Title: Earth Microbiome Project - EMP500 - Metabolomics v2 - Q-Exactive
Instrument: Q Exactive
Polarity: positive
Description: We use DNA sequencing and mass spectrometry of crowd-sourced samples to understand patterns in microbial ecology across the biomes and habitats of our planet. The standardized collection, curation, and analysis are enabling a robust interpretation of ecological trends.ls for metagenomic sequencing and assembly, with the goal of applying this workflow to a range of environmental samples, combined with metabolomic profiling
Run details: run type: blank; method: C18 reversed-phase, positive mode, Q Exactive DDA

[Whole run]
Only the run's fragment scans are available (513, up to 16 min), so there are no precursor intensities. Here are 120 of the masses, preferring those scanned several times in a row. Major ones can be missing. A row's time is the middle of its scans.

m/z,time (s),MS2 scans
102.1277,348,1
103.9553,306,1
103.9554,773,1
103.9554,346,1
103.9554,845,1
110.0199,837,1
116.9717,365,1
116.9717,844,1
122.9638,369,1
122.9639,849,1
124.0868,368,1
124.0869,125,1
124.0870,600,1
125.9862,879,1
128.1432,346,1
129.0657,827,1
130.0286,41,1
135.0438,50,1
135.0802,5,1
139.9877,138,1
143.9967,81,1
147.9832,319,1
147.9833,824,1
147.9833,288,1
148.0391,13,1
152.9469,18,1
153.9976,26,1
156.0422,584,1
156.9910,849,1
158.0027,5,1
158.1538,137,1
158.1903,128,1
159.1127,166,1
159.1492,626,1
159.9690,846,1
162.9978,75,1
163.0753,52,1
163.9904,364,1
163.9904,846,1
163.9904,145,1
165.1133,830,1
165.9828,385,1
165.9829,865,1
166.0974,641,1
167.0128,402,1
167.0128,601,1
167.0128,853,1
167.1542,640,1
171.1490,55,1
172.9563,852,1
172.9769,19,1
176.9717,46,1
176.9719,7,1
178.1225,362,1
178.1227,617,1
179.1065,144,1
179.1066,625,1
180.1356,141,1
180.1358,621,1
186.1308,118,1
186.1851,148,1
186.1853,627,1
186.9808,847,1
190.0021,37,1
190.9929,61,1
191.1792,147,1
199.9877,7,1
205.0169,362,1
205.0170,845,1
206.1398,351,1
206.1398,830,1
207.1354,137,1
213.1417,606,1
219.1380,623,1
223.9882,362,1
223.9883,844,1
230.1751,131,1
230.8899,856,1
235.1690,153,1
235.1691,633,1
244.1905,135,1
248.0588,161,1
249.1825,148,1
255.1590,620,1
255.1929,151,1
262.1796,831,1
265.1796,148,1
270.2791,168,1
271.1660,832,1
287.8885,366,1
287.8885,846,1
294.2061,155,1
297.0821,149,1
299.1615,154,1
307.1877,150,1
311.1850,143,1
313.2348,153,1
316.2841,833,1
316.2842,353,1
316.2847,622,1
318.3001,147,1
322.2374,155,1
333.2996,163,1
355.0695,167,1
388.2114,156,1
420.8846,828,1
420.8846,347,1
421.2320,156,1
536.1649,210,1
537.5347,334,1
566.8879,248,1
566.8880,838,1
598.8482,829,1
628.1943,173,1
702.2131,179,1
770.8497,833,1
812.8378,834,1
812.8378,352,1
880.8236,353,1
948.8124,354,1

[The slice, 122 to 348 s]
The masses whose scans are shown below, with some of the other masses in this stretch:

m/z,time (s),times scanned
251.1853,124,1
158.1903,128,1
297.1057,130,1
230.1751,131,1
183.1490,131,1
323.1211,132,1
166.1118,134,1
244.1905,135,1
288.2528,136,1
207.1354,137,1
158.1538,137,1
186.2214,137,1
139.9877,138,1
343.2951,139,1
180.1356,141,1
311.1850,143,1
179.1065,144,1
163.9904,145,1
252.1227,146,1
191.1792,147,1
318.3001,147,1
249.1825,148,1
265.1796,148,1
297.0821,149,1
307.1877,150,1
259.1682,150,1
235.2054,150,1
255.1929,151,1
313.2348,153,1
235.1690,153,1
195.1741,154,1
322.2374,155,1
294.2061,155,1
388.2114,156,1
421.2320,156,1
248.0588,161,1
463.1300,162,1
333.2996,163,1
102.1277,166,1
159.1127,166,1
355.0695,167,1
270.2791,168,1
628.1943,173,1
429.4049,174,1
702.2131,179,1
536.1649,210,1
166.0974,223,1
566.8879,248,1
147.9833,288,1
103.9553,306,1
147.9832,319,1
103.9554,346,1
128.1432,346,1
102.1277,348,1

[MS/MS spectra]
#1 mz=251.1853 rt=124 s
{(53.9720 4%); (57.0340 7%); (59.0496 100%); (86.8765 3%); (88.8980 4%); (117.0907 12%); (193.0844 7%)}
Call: Tentatively Tetrapropylene glycol, CC(O)COC(C)COC(C)COC(C)CO (C12H26O5, [M+H]+).
Ranked candidates for C12H26O5 [M+H]+:
  Tetrapropylene glycol, CC(O)COC(C)COC(C)COC(C)CO 0.52
  CC(O)COCC(C)OC(C)COCC(C)O 0.07
  1-[2-[2-(2-hydroxypropoxy)propoxy]propoxy]propan-2-ol, CC(O)COCC(C)OCC(C)OCC(C)O 0.06
  3-[3-[3-(3-hydroxypropoxy)propoxy]propoxy]propan-1-ol, OCCCOCCCOCCCOCCCO 0.04
  other 0.31
Assigned peaks:
  m/z 57.0340 C3H5O+
  m/z 59.0496 C3H7O+ (loss of C9H20O4)
  m/z 117.0907 C6H13O2+ (loss of C6H14O3)

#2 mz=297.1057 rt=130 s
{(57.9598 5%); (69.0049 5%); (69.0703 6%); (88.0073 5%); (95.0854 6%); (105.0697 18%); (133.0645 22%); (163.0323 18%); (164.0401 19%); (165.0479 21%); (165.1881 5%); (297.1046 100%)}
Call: Likely formula C17H16N2OS ([M+H]+, ion C17H17N2OS+).
Ranked candidates for C17H16N2OS [M+H]+:
  Cc1nc2ccc(NC3CCc4c(O)cccc43)cc2s1 0.12
  Cc1cccc2[nH]c(=S)n(C3CCOc4ccccc43)c12 0.04
  other 0.84
Assigned peaks:
  m/z 69.0703 C5H9+
  m/z 95.0854 C7H11+
  m/z 105.0697 C8H9+ (loss of C9H8N2OS)
  m/z 133.0645 C9H9O+ (loss of C8H8N2S)
  m/z 163.0323 C8H7N2S+ (loss of C9H10O)
  m/z 164.0401 C8H8N2S+•
  m/z 165.0479 C8H9N2S+ (loss of C9H8O)
  m/z 297.1046 C17H17N2OS+ (precursor)

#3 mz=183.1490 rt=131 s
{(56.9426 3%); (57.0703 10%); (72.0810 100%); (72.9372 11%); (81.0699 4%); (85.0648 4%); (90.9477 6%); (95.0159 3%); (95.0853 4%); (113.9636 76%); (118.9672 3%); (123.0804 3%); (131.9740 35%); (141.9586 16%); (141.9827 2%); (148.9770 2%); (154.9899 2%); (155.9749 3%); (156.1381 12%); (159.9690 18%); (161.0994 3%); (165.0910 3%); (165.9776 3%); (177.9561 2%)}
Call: Likely formula C10H18N2O ([M+H]+, ion C10H19N2O+). Some main peaks are unassigned, so the spectrum may be mixed.

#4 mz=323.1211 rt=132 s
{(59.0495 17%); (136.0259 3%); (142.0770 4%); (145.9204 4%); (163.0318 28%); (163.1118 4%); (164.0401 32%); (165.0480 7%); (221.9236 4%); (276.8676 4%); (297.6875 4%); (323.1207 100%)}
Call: Likely formula C19H18N2OS ([M+H]+, ion C19H19N2OS+).
Ranked candidates for C19H18N2OS [M+H]+:
  c1ccc2c(c1)CCC21CN(c2ccnc3ccsc23)CCO1 0.28
  Cn1c(SCC(=O)c2ccc3c(c2)CCC3)nc2ccccc21 0.07
  other 0.65
Assigned peaks:
  m/z 59.0495 C3H7O+
  m/z 142.0770 C11H10+•
  m/z 163.0318 C8H7N2S+ (loss of C11H12O)
  m/z 163.1118 C11H15O+ (loss of C8H4N2S)
  m/z 164.0401 C8H8N2S+•
  m/z 165.0480 C8H9N2S+ (loss of C11H10O)
  m/z 323.1207 C19H19N2OS+ (precursor)

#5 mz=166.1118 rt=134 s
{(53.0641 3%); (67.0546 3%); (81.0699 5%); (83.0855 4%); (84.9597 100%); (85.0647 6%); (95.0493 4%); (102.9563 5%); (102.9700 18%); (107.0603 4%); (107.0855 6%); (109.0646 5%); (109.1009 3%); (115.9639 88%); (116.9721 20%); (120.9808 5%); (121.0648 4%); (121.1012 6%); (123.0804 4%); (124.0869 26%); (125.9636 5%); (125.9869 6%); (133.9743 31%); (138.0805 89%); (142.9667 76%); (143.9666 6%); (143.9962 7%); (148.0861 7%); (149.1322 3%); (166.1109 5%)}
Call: Precursor loses C2H4 to 138.0805. Formula: undetermined. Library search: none.

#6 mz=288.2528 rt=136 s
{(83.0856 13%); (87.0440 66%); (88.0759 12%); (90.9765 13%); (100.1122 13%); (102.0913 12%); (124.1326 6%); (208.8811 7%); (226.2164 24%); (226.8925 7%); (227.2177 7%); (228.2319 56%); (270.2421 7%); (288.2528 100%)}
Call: Likely formula C16H33NO3 ([M+H]+, ion C16H34NO3+).
Ranked candidates for C16H33NO3 [M+H]+:
  CCCCCCCCCCN(CCO)CCOC(C)=O (in silico) 0.20
  other 0.80
Assigned peaks:
  m/z 83.0856 C6H11+
  m/z 87.0440 C4H7O2+
  m/z 88.0759 C4H10NO+
  m/z 100.1122 C6H14N+ (loss of C10H20O3)
  m/z 102.0913 C5H12NO+ (loss of C11H22O2)
  m/z 226.2164 C14H28NO+ (loss of C2H6O2)
  m/z 228.2319 C14H30NO+ (loss of C2H4O2)
  m/z 270.2421 C16H32NO2+ (loss of H2O)
  m/z 288.2528 C16H34NO3+ (precursor)

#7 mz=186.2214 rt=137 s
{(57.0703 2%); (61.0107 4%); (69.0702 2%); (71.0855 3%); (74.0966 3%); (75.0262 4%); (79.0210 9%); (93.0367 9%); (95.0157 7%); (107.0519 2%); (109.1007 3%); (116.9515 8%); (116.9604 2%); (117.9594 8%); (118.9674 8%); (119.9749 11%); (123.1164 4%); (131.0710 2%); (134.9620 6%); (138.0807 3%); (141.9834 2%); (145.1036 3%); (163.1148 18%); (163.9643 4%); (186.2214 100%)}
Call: Ion formula probably C12H28N+. This spectrum alone may not be enough to confirm it.

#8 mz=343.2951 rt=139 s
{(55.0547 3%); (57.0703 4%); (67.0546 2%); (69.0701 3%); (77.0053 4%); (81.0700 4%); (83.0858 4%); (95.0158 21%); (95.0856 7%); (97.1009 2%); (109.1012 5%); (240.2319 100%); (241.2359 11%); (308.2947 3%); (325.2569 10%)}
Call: Composition C19H39N2O3+; not identified further. Class: Carboxylic acids and derivatives.
Assigned peaks:
  m/z 57.0703 C4H9+
  m/z 81.0700 C6H9+
  m/z 95.0856 C7H11+
  m/z 109.1012 C8H13+
  m/z 240.2319 C15H30NO+ (loss of C4H9NO2)

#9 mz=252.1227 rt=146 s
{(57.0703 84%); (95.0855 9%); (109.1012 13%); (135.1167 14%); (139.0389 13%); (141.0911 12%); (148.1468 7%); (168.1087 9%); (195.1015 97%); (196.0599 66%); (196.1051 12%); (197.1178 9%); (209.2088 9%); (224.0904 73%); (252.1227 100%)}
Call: Likely formula C13H17NO4 ([M+H]+, ion C13H18NO4+).
Ranked candidates for C13H17NO4 [M+H]+:
  CCOC(=O)c1cc(C(=O)OCC)c(C)nc1C 0.16
  butyl 4-(methylcarbamoyloxy)benzoate, CCCCOC(=O)c1ccc(OC(=O)NC)cc1 0.10
  other 0.74
Assigned peaks:
  m/z 57.0703 C4H9+ (loss of C9H9NO4)
  m/z 95.0855 C7H11+ (loss of C6H7NO4)
  m/z 109.1012 C8H13+ (loss of C5H5NO4)
  m/z 135.1167 C10H15+ (loss of C3H3NO4)
  m/z 139.0389 C7H7O3+ (loss of C6H11NO)
  m/z 141.0911 C8H13O2+ (loss of C5H5NO2)
  m/z 195.1015 C11H15O3+ (loss of C2H3NO)
  m/z 196.0599 C9H10NO4+ (loss of C4H8)
  m/z 197.1178 C11H17O3+ (loss of C2HNO)
  m/z 252.1227 C13H18NO4+ (precursor)

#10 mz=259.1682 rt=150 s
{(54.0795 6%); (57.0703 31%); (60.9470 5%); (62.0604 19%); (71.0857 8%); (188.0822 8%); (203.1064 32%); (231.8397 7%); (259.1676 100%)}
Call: Precursor loses C4H8 to 203.1064. Formula: undetermined. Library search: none.

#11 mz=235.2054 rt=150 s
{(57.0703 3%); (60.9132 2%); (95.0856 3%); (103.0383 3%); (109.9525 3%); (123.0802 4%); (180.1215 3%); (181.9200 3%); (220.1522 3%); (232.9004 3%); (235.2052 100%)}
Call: Ion formula probably C16H27O+.

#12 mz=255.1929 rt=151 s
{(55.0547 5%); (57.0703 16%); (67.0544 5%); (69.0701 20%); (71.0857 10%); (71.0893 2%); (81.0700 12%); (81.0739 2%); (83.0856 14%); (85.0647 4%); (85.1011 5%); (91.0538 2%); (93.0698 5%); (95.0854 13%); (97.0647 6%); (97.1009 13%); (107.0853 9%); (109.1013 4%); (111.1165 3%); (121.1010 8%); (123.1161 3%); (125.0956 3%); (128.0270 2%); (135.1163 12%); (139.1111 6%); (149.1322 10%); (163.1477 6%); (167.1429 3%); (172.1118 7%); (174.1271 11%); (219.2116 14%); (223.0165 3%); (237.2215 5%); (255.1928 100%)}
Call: Formula: undetermined. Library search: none.

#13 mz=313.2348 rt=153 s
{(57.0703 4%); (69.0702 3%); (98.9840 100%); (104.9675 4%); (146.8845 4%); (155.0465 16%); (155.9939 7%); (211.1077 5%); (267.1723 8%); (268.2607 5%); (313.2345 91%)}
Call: Composition C16H34NaO4+; not identified further. Another ion of the same compound would help confirm this.

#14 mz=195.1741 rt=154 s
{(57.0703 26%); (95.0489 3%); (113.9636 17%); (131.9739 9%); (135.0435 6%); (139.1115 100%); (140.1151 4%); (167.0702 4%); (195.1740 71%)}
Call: Likely formula C13H22O ([M+H]+, ion C13H23O+).
Assigned peaks:
  m/z 57.0703 C4H9+ (loss of C9H14O)
  m/z 139.1115 C9H15O+ (loss of C4H8)
  m/z 195.1740 C13H23O+ (precursor)

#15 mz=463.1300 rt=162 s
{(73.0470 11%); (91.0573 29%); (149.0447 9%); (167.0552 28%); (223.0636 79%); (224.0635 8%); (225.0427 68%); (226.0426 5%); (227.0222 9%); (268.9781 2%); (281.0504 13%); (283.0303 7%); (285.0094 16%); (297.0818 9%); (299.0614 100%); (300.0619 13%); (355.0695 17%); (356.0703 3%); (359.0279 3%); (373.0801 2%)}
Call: [M+H-2H2O]+ of C23H25F3N2O5S; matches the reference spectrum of CC1CN(c2ccc(OC(F)(F)F)cc2)CC(C)N1S(=O)(=O)c1cccc2c1CC(C(=O)O)C2.
Assigned peaks:
  m/z 91.0573 C4H11S+
  m/z 281.0504 C16H11NO2S+•
  m/z 297.0818 C20H10FN2+
  m/z 355.0695 C19H10F3N2O2+
  m/z 373.0801 C19H12F3N2O3+ (loss of C4H10S)

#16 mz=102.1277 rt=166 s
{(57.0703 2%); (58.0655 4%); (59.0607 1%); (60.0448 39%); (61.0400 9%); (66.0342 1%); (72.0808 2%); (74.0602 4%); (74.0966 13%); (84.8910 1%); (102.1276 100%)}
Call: Composition C6H16N+; not identified further.

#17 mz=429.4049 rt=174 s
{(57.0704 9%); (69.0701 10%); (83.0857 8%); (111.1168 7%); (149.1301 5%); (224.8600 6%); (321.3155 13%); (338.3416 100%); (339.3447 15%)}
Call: Composition C25H53N2O3+; not identified further.
Assigned peaks:
  m/z 57.0704 C4H9+
  m/z 69.0701 C5H9+
  m/z 83.0857 C6H11+
  m/z 111.1168 C8H15+
  m/z 321.3155 C22H41O+
  m/z 338.3416 C22H44NO+ (loss of C3H9NO2)

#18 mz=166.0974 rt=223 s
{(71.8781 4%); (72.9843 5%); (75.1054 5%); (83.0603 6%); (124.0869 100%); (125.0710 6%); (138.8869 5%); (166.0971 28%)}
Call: Likely formula C8H11N3O ([M+H]+, ion C8H12N3O+).
Assigned peaks:
  m/z 83.0603 C4H7N2+ (loss of C4H5NO)
  m/z 124.0869 C6H10N3+ (loss of C2H2O)
  m/z 125.0710 C6H9N2O+ (loss of C2H3N)
  m/z 166.0971 C8H12N3O+ (precursor)

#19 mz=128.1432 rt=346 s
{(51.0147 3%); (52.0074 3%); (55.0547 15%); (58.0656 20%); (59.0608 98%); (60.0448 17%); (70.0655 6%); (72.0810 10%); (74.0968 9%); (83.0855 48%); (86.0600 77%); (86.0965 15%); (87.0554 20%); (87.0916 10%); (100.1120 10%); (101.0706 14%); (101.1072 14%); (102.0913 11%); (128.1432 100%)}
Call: Likely formula C8H17N ([M+H]+, ion C8H18N+).

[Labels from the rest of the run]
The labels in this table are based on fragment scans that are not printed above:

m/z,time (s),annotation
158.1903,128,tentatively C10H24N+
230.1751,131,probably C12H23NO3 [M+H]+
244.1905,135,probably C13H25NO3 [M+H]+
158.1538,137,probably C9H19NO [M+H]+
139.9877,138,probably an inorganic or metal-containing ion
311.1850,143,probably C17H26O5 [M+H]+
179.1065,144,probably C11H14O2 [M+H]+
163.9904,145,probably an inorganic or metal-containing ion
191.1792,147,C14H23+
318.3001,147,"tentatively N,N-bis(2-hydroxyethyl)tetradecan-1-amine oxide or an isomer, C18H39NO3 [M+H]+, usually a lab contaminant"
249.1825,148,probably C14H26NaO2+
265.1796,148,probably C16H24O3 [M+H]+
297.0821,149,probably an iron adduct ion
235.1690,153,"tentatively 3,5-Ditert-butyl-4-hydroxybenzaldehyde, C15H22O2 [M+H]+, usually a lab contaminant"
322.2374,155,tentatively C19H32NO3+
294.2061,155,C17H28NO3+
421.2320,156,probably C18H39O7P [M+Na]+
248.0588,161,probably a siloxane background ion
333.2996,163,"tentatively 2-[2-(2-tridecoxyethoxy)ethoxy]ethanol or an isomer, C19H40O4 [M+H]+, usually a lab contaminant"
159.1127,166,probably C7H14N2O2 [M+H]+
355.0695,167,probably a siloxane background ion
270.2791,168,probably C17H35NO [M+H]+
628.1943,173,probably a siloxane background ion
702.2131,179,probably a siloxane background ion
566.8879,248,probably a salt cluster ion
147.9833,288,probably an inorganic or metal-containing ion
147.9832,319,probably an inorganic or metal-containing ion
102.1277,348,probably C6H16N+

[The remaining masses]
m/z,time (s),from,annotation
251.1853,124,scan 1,"tentatively Tetrapropylene glycol, C12H26O5 [M+H]+, usually a lab contaminant"
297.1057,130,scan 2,probably C17H16N2OS [M+H]+
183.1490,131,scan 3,probably C10H18N2O [M+H]+ (the spectrum may be mixed)
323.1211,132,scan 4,probably C19H18N2OS [M+H]+
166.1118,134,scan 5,no label
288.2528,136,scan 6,probably C16H33NO3 [M+H]+
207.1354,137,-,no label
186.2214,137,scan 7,tentatively C12H28N+
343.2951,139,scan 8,C19H39N2O3+
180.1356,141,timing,probably [M+Na]+ of the molecule that gives 158.1538 (C9H19NO)
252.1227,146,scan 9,probably C13H17NO4 [M+H]+
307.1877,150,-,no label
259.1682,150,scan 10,no label
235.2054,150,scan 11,tentatively C16H27O+
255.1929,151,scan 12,no label
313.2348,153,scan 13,probably C16H34NaO4+
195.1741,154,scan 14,probably C13H22O [M+H]+
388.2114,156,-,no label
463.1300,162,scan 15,"putatively CC1CN(c2ccc(OC(F)(F)F)cc2)CC(C)N1S(=O)(=O)c1cccc2c1CC(C(=O)O)C2, C23H25F3N2O5S [M+H-2H2O]+"
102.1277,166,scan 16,probably C6H16N+
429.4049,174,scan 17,C25H53N2O3+
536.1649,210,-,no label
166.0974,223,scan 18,probably C8H11N3O [M+H]+
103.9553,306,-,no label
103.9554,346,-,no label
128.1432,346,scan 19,probably C8H17N [M+H]+

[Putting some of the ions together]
- At 137 s, 2 masses probably come from one molecule, C9H19NO: 158.1538 [M+H]+ and 180.1356 [M+Na]+.